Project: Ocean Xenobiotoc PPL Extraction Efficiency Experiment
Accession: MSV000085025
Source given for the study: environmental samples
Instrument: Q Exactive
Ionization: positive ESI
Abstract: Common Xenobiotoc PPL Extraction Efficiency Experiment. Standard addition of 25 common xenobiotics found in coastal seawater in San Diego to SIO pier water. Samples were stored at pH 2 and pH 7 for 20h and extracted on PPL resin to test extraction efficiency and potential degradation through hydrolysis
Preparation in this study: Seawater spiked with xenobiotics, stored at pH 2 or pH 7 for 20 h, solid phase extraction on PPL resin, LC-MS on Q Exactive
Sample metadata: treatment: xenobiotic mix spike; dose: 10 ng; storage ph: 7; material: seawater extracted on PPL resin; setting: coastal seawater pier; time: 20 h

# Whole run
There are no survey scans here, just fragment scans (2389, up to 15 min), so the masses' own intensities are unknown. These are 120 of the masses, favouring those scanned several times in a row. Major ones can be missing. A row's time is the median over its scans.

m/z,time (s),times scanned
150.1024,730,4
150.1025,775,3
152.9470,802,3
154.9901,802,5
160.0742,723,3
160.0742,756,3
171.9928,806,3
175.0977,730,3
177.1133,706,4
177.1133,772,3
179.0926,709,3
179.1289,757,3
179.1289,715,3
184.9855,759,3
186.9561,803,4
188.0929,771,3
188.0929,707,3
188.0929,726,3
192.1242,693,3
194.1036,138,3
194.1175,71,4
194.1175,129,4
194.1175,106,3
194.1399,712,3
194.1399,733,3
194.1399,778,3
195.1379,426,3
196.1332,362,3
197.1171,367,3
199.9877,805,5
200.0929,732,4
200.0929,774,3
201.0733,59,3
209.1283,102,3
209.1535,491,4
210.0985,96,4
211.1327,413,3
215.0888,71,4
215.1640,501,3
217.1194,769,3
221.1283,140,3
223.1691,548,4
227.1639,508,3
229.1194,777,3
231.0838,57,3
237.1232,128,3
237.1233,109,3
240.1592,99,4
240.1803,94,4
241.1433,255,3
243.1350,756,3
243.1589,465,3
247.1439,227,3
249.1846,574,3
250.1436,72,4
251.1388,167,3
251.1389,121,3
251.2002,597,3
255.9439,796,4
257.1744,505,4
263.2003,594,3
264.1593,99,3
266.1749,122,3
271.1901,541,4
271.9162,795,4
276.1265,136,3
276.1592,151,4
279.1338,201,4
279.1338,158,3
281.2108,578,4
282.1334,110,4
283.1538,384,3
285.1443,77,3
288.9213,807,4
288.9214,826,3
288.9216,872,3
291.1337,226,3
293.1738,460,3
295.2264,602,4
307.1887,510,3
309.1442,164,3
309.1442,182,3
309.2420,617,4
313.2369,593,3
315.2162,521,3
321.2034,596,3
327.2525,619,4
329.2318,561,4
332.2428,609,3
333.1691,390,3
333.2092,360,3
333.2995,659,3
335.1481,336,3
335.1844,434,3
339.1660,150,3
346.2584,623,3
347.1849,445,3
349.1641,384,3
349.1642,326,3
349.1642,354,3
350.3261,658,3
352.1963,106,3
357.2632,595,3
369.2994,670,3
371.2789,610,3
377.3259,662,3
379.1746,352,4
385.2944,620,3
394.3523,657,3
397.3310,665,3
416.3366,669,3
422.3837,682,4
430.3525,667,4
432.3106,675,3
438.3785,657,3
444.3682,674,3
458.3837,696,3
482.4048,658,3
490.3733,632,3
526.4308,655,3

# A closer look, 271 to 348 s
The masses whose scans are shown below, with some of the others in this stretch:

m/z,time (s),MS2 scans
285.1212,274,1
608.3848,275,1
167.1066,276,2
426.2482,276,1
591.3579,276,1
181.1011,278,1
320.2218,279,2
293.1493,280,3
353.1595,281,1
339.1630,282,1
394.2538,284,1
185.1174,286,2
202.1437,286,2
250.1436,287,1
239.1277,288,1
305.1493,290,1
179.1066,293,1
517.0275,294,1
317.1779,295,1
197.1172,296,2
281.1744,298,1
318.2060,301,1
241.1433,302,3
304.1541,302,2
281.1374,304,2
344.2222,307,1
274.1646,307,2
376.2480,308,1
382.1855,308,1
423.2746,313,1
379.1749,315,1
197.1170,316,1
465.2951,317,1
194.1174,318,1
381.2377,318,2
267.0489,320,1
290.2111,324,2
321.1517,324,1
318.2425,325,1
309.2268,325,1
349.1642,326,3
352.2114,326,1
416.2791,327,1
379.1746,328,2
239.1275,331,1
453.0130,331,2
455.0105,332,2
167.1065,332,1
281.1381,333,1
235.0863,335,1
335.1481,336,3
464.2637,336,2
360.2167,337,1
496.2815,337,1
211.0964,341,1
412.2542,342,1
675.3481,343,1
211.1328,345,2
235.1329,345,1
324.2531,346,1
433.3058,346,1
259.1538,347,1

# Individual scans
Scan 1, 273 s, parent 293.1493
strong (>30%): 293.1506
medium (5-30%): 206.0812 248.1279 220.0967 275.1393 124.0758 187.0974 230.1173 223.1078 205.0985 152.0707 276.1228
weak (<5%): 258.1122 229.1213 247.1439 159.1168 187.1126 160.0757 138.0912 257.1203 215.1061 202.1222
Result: Ion formula C15H21N2O4+; adduct and structure open. This scan alone may not settle the call. Estimated probability 0.97.
Assigned peaks: 124.0758 = C7H10NO+ (loss of C8H11NO3); 138.0912 = C8H12NO+ (loss of C7H9NO3); 152.0707 = C8H10NO2+ (loss of C7H11NO2); 159.1168 = C12H15+ (loss of C3H6N2O4); 160.0757 = C10H10NO+ (loss of C5H11NO3); 187.0974 = C9H15O4+ (loss of C6H6N2); 187.1126 = C13H15O+ (loss of C2H6N2O3); 202.1222 = C13H16NO+ (loss of C2H5NO3); 205.0985 = C11H13N2O2+ (loss of C4H8O2); 206.0812 = C11H12NO3+ (loss of C4H9NO); 215.1061 = C14H15O2+ (loss of CH6N2O2); 220.0967 = C12H14NO3+ (loss of C3H7NO); 223.1078 = C11H15N2O3+ (loss of C4H6O); 230.1173 = C14H16NO2+ (loss of CH5NO2); 247.1439 = C14H19N2O2+ (loss of CH2O2); 248.1279 = C14H18NO3+ (loss of CH3NO); 258.1122 = C15H16NO3+ (loss of H2O + NH3); 275.1393 = C15H19N2O3+ (loss of H2O); 276.1228 = C15H18NO4+ (loss of NH3); 293.1506 = C15H21N2O4+ (precursor)

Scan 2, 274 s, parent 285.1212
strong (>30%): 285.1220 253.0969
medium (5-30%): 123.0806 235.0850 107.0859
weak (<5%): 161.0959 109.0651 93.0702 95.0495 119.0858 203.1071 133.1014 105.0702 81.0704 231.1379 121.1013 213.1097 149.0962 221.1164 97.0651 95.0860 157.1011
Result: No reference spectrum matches. No formula scored well. Precursor loses CH4O to 253.0969. Small ions: 157.1011 C12H13+, 149.0962 C10H13O+, 123.0806 C8H11O+, 119.0858 C9H11+, 109.0651 C7H9O+, 107.0859 C8H11+, 105.0702 C8H9+, 97.0651 C6H9O+, 95.0860 C7H11+, 95.0495 C6H7O+, 93.0702 C7H9+, 81.0704 C6H9+.

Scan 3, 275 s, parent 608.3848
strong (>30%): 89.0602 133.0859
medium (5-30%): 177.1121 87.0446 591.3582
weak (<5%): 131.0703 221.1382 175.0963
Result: Formula C26H54O14, ion [M+NH4]+. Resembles HO-PEG13-OH (OCCOCCOCCOCCOCCOCCOCCOCCOCCOCCOCCOCCOCCO) but not peak for peak; possibly an isomer.
Assigned peaks: 87.0446 = C4H7O2+; 89.0602 = C4H9O2+; 177.1121 = C8H17O4+; 221.1382 = C10H21O5+

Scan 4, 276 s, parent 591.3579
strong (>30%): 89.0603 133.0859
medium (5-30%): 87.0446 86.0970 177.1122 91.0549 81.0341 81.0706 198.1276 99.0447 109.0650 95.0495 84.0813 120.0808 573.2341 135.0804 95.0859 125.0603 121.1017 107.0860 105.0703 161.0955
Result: Elutes with scan 3, and the two masses fit one molecule, C26H54O14, as [M+NH4]+ there and [M+H]+ here. Going by this scan only: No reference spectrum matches. No formula scored well. Small ions: 135.0804 C9H11O+, 125.0603 C7H9O2+, 120.0808 C8H10N+, 109.0650 C7H9O+, 107.0860 C8H11+, 105.0703 C8H9+, 95.0859 C7H11+, 95.0495 C6H7O+, 89.0603 C4H9O2+, 87.0446 C4H7O2+, 86.0970 C5H12N+, 84.0813 C5H10N+, 81.0341 C5H5O+. Often a marker: 89.0603 (polyethylene glycol unit); isomers are possible.

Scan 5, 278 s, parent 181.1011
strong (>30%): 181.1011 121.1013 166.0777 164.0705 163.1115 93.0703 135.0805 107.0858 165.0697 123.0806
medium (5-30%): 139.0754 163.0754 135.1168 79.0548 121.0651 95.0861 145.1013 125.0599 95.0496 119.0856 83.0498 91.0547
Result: Ion formula probably C14H13+.

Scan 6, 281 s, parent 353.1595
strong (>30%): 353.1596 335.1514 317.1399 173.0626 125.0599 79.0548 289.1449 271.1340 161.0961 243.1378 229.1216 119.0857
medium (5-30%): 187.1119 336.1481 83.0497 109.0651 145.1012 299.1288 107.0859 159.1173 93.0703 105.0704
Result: C18H25O7+; most likely C18H24O7 as [M+H]+. No structure assigned. Estimated probability 0.94.
Assigned peaks: 79.0548 = C6H7+; 83.0497 = C5H7O+; 93.0703 = C7H9+; 105.0704 = C8H9+; 107.0859 = C8H11+; 109.0651 = C7H9O+; 119.0857 = C9H11+; 125.0599 = C7H9O2+; 145.1012 = C11H13+; 159.1173 = C12H15+ (loss of C6H10O7); 161.0961 = C11H13O+ (loss of C7H12O6); 187.1119 = C13H15O+ (loss of C5H10O6); 243.1378 = C16H19O2+ (loss of C2H6O5); 271.1340 = C17H19O3+; 289.1449 = C17H21O4+ (loss of CH2O2 + H2O); 299.1288 = C18H19O4+ (loss of 3 H2O); 317.1399 = C18H21O5+ (loss of 2 H2O); 353.1596 = C18H25O7+ (precursor)

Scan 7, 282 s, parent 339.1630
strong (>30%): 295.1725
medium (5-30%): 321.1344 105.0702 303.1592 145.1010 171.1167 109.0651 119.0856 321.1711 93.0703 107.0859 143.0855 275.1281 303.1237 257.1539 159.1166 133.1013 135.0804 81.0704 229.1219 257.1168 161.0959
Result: Ion formula probably C17H24NO6+. What was isolated is the M+1 isotope of that ion.

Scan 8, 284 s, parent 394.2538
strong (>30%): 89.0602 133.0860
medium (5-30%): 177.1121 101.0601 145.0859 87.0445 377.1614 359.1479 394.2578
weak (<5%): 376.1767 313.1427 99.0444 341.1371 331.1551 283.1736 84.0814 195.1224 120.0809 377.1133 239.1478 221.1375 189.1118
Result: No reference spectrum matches. Tentative formulas, best first: C17H36N3O7+ 0.10. Small ions: 145.0859 C7H13O3+, 101.0601 C5H9O2+, 89.0602 C4H9O2+, 87.0445 C4H7O2+. Often a marker: 89.0602 (polyethylene glycol unit); isomers are possible.

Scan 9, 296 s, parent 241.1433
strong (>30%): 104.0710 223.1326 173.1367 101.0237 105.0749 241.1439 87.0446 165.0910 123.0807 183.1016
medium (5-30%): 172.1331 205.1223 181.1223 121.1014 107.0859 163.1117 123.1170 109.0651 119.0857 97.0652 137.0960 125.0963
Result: Ion formula C13H21O4+; adduct and structure open. Possibly formed in the source. Estimated probability 1.00.
Assigned peaks: 87.0446 = C4H7O2+ (loss of C9H14O2); 97.0652 = C6H9O+ (loss of C7H12O3); 101.0237 = C4H5O3+ (loss of C9H16O); 107.0859 = C8H11+ (loss of C5H10O4); 109.0651 = C7H9O+ (loss of C6H12O3); 119.0857 = C9H11+ (loss of C4H10O4); 123.0807 = C8H11O+ (loss of C5H10O3); 123.1170 = C9H15+ (loss of C4H6O4); 125.0963 = C8H13O+ (loss of C5H8O3); 137.0960 = C9H13O+ (loss of C4H8O3); 163.1117 = C11H15O+ (loss of C2H6O3); 165.0910 = C10H13O2+ (loss of C3H8O2); 181.1223 = C11H17O2+ (loss of C2H4O2); 183.1016 = C10H15O3+ (loss of C3H6O); 205.1223 = C13H17O2+ (loss of 2 H2O); 223.1326 = C13H19O3+ (loss of H2O); 241.1439 = C13H21O4+ (precursor)

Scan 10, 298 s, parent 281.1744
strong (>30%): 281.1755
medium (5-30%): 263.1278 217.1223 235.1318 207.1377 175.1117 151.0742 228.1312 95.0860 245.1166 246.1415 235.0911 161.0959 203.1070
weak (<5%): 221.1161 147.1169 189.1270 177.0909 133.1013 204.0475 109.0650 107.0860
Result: Ion formula probably C16H25O4+. This spectrum alone may not be enough to confirm it. Estimated probability 0.66.
Assigned peaks: 95.0860 = C7H11+ (loss of C9H14O4); 107.0860 = C8H11+ (loss of C8H14O4); 109.0650 = C7H9O+ (loss of C9H16O3); 147.1169 = C11H15+ (loss of C5H10O4); 161.0959 = C11H13O+ (loss of C5H12O3); 175.1117 = C12H15O+ (loss of C4H10O3); 177.0909 = C11H13O2+ (loss of C5H12O2); 189.1270 = C13H17O+ (loss of C3H8O3); 203.1070 = C13H15O2+; 207.1377 = C13H19O2+ (loss of C3H6O2); 217.1223 = C14H17O2+; 281.1755 = C16H25O4+ (precursor)

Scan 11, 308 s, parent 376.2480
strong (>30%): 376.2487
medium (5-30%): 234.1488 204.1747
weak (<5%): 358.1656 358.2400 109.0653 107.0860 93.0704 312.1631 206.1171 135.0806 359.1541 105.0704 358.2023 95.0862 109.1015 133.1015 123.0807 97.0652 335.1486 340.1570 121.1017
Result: [M+H]+ of C22H33NO4; a weak lead is Neotuberostemonine, CCC1C2CCCCN3C(C4CC(C)C(=O)O4)CC(C4C(C)C(=O)OC14)C23 or something close to it. Estimated probability 0.52.
Assigned peaks: 93.0704 = C7H9+; 95.0862 = C7H11+; 97.0652 = C6H9O+; 105.0704 = C8H9+; 107.0860 = C8H11+; 109.0653 = C7H9O+; 109.1015 = C8H13+; 123.0807 = C8H11O+; 135.0806 = C9H11O+; 204.1747 = C14H22N+ (loss of C8H12O4); 206.1171 = C12H16NO2+ (loss of C10H18O2); 234.1488 = C14H20NO2+ (loss of C8H14O2); 376.2487 = C22H34NO4+ (precursor)

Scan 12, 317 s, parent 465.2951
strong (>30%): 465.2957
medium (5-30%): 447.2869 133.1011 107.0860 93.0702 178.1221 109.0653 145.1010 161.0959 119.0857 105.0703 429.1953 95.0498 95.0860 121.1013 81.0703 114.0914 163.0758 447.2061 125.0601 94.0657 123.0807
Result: Ion formula probably C25H41N2O6+. Estimated probability 0.60.
Assigned peaks: 81.0703 = C6H9+; 93.0702 = C7H9+; 94.0657 = C6H8N+; 95.0498 = C6H7O+; 95.0860 = C7H11+; 105.0703 = C8H9+; 107.0860 = C8H11+; 109.0653 = C7H9O+; 114.0914 = C6H12NO+; 119.0857 = C9H11+; 123.0807 = C8H11O+; 125.0601 = C7H9O2+; 145.1010 = C11H13+; 161.0959 = C11H13O+; 163.0758 = C10H11O2+; 178.1221 = C11H16NO+; 447.2869 = C25H39N2O5+ (loss of H2O); 465.2957 = C25H41N2O6+ (precursor)

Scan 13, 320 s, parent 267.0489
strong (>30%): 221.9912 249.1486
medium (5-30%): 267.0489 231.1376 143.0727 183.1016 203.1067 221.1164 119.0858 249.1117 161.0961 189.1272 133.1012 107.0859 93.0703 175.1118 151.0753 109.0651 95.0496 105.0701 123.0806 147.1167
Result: C12H16BrN2+; most likely C12H15BrN2 as [M+H]+. No structure assigned. Estimated probability 0.94. Likely class: Indoles and derivatives.
Assigned peaks: 93.0703 = C7H9+ (loss of C5H7BrN2); 105.0701 = C8H9+ (loss of C4H7BrN2); 107.0859 = C8H11+ (loss of C4H5BrN2); 119.0858 = C9H11+ (loss of C3H5BrN2); 143.0727 = C10H9N+•; 147.1167 = C11H15+ (loss of CHBrN2); 221.9912 = C10H9BrN+ (loss of C2H7N); 267.0489 = C12H16BrN2+ (precursor)

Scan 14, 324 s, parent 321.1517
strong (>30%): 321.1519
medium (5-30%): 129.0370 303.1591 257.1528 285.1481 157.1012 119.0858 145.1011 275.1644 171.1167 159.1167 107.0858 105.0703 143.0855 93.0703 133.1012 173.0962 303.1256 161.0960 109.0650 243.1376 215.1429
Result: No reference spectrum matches. No formula scored well. Small ions: 171.1167 C13H15+, 161.0960 C11H13O+, 157.1012 C12H13+, 145.1011 C11H13+, 143.0855 C11H11+, 119.0858 C9H11+, 109.0650 C7H9O+, 107.0858 C8H11+, 105.0703 C8H9+, 93.0703 C7H9+.

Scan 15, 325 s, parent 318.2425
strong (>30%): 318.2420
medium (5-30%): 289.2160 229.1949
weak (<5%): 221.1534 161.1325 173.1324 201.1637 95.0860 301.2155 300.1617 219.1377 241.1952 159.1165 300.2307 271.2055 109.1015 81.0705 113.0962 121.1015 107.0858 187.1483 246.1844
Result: Ion formula C20H32NO2+; adduct and structure open. Estimated probability 0.99.
Assigned peaks: 81.0705 = C6H9+; 95.0860 = C7H11+; 107.0858 = C8H11+; 109.1015 = C8H13+; 113.0962 = C7H13O+; 159.1165 = C12H15+ (loss of C8H17NO2); 161.1325 = C12H17+ (loss of C8H15NO2); 173.1324 = C13H17+ (loss of C7H15NO2); 187.1483 = C14H19+ (loss of C6H13NO2); 201.1637 = C15H21+ (loss of C5H11NO2); 219.1377 = C14H19O2+ (loss of C6H13N); 221.1534 = C14H21O2+ (loss of C6H11N); 229.1949 = C17H25+ (loss of C3H7NO2); 241.1952 = C18H25+ (loss of C2H7NO2); 271.2055 = C19H27O+ (loss of CH5NO); 289.2160 = C19H29O2+ (loss of CH3N); 318.2420 = C20H32NO2+ (precursor)

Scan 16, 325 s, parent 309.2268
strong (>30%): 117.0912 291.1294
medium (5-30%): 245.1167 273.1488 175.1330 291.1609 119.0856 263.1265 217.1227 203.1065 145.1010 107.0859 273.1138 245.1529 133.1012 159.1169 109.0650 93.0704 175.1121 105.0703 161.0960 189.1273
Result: C15H33O6+; most likely C15H32O6 as [M+H]+. No structure assigned. Estimated probability 0.97.
Assigned peaks: 93.0704 = C7H9+; 105.0703 = C8H9+; 107.0859 = C8H11+; 109.0650 = C7H9O+; 117.0912 = C6H13O2+ (loss of C9H20O4); 119.0856 = C9H11+; 145.1010 = C11H13+; 159.1169 = C12H15+; 161.0960 = C11H13O+; 175.1330 = C9H19O3+ (loss of C6H14O3)

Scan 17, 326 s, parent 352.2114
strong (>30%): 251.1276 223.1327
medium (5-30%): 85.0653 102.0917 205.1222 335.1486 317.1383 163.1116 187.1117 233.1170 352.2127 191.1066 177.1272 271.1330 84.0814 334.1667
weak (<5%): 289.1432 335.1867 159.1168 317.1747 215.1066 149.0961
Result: Ion formula C19H30NO5+; adduct and structure open. Estimated probability 1.00.
Assigned peaks: 85.0653 = C5H9O+; 159.1168 = C12H15+ (loss of C7H15NO5); 163.1116 = C11H15O+ (loss of C8H15NO4); 177.1272 = C12H17O+ (loss of C7H13NO4); 187.1117 = C13H15O+ (loss of C6H15NO4); 191.1066 = C12H15O2+ (loss of C7H15NO3); 205.1222 = C13H17O2+ (loss of C6H13NO3); 223.1327 = C13H19O3+ (loss of C6H11NO2); 233.1170 = C14H17O3+ (loss of C5H13NO2); 251.1276 = C14H19O4+ (loss of C5H11NO); 271.1330 = C17H19O3+; 289.1432 = C17H21O4+; 317.1747 = C19H25O4+ (loss of H2O + NH3); 335.1867 = C19H27O5+ (loss of NH3); 352.2127 = C19H30NO5+ (precursor)

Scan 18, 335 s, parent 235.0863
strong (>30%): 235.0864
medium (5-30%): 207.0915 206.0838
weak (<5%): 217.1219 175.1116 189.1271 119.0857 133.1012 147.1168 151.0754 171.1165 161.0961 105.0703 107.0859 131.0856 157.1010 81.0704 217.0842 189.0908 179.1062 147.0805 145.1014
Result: Ion formula probably C15H11N2O+. This spectrum alone may not be enough to confirm it.

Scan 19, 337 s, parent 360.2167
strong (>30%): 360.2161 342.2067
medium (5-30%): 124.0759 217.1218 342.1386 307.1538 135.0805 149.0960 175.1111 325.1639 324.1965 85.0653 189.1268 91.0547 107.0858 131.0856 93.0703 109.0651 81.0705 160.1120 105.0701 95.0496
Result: Ion formula C21H30NO4+; adduct and structure open. Estimated probability 0.96.
Assigned peaks: 81.0705 = C6H9+; 85.0653 = C5H9O+; 91.0547 = C7H7+; 93.0703 = C7H9+; 95.0496 = C6H7O+; 105.0701 = C8H9+; 107.0858 = C8H11+; 109.0651 = C7H9O+; 124.0759 = C7H10NO+; 131.0856 = C10H11+; 135.0805 = C9H11O+; 149.0960 = C10H13O+; 160.1120 = C11H14N+; 175.1111 = C12H15O+ (loss of C9H15NO3); 217.1218 = C14H17O2+ (loss of C7H13NO2); 324.1965 = C21H26NO2+ (loss of 2 H2O); 342.2067 = C21H28NO3+ (loss of H2O); 360.2161 = C21H30NO4+ (precursor)

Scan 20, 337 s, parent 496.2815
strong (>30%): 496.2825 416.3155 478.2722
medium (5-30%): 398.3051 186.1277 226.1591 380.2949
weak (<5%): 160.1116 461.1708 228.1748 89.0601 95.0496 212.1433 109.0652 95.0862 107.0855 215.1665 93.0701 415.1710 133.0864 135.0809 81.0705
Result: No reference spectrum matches. No formula scored well. Precursor loses H2O to 478.2722, HPO3 to 416.3155, H3PO4 to 398.3051. Small ions: 135.0809 C9H11O+, 109.0652 C7H9O+, 107.0855 C8H11+, 95.0862 C7H11+, 95.0496 C6H7O+, 93.0701 C7H9+, 89.0601 C4H9O2+, 81.0705 C6H9+.

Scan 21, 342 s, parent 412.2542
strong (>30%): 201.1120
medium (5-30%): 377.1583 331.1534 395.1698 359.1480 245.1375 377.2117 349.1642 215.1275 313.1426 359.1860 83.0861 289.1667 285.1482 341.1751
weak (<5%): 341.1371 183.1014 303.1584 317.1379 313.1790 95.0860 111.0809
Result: C18H38NO9+; most likely C18H34O9 as [M+NH4]+. No structure assigned. Estimated probability 0.88.
Chance of each structure for C18H34O9 [M+NH4]+: O=C(O)CCCCCCC(=O)OCCOCCOCCOCCOCCO (in silico) (0.13); other (0.87)
Assigned peaks: 83.0861 = C6H11+; 183.1014 = C10H15O3+; 201.1120 = C10H17O4+; 215.1275 = C11H19O4+

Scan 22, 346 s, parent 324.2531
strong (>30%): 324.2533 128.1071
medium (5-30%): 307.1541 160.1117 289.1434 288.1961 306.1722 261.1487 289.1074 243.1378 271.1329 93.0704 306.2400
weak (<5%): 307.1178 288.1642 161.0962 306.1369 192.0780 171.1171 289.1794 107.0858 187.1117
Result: Ion formula C19H34NO3+; adduct and structure open. Estimated probability 0.91.
Assigned peaks: 93.0704 = C7H9+; 107.0858 = C8H11+; 160.1117 = C11H14N+; 161.0962 = C11H13O+; 171.1171 = C13H15+; 324.2533 = C19H34NO3+ (precursor)

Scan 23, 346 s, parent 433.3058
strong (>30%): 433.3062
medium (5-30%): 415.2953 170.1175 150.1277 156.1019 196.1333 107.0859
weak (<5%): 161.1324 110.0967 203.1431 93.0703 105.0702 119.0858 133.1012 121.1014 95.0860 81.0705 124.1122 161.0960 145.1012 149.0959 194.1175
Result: Ion formula C25H41N2O4+; adduct and structure open. Estimated probability 0.99.
Assigned peaks: 81.0705 = C6H9+; 93.0703 = C7H9+; 95.0860 = C7H11+; 105.0702 = C8H9+; 107.0859 = C8H11+; 110.0967 = C7H12N+; 119.0858 = C9H11+; 124.1122 = C8H14N+; 145.1012 = C11H13+; 149.0959 = C10H13O+; 150.1277 = C10H16N+; 156.1019 = C8H14NO2+; 161.0960 = C11H13O+; 161.1324 = C12H17+; 170.1175 = C9H16NO2+; 194.1175 = C11H16NO2+; 196.1333 = C11H18NO2+; 203.1431 = C14H19O+; 415.2953 = C25H39N2O3+ (loss of H2O); 433.3062 = C25H41N2O4+ (precursor)

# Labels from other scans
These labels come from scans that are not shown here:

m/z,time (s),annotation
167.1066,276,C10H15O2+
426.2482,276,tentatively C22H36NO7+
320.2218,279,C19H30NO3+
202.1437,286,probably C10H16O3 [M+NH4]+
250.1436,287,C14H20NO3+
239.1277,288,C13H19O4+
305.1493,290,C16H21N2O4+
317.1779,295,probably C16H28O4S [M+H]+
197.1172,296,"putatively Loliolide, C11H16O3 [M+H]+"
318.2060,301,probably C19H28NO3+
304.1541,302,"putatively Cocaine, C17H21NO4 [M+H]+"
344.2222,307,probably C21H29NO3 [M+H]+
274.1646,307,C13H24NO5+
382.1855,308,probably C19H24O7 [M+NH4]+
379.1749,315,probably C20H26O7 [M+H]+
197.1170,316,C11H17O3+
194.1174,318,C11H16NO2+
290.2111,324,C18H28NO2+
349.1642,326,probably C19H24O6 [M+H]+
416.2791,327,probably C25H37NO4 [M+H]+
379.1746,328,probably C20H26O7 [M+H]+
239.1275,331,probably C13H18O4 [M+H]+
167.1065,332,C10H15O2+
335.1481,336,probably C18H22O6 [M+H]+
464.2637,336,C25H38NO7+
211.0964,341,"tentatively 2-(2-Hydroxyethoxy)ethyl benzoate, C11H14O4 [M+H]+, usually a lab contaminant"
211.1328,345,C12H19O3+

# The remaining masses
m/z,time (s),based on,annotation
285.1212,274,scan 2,no label
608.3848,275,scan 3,"tentatively HO-PEG13-OH or an isomer, C26H54O14 [M+NH4]+, usually a lab contaminant"
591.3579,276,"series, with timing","probably [M+H]+ of the molecule that gives 608.3848 (tentatively HO-PEG13-OH or an isomer), usually a lab contaminant"
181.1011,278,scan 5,tentatively C14H13+
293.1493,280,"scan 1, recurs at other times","probably C15H21N2O4+ (perhaps background, or a peak's tail)"
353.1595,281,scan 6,probably C18H24O7 [M+H]+
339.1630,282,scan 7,perhaps an isotope peak of C17H24NO6+
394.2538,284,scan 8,no label
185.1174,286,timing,probably [M+H]+ of the molecule that gives 202.1437 (C10H16O3)
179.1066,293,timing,probably [M+H-H2O]+ of the molecule that gives 197.1172 (putatively Loliolide)
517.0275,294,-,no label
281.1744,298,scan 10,tentatively C16H25O4+
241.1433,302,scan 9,C13H21O4+
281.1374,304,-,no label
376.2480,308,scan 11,"tentatively Neotuberostemonine or an isomer, C22H33NO4 [M+H]+"
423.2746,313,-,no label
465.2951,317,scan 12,tentatively C25H41N2O6+
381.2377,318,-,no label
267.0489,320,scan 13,probably C12H15BrN2 [M+H]+
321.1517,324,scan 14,no label
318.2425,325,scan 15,C20H32NO2+
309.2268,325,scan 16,probably C15H32O6 [M+H]+
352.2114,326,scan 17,C19H30NO5+
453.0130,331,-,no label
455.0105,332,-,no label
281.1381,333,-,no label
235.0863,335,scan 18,tentatively C15H11N2O+
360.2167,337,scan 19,C21H30NO4+
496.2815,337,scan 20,no label
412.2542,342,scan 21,"probably C18H34O9 [M+NH4]+, in a PEG-type series, so probably a contaminant"
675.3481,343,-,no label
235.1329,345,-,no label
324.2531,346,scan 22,C19H34NO3+
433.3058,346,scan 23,C25H41N2O4+
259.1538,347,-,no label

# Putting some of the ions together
- At 275 s, 2 masses probably come from one molecule, tentatively HO-PEG13-OH or an isomer (C26H54O14), usually a lab contaminant: 608.3848 [M+NH4]+ and 591.3579 [M+H]+.
- At 286 s, 2 masses probably come from one molecule, C10H16O3: 202.1437 [M+NH4]+ and 185.1174 [M+H]+.
- At 296 s, 2 masses probably come from one molecule, putatively Loliolide (C11H16O3): 197.1172 [M+H]+ and 179.1066 [M+H-H2O]+.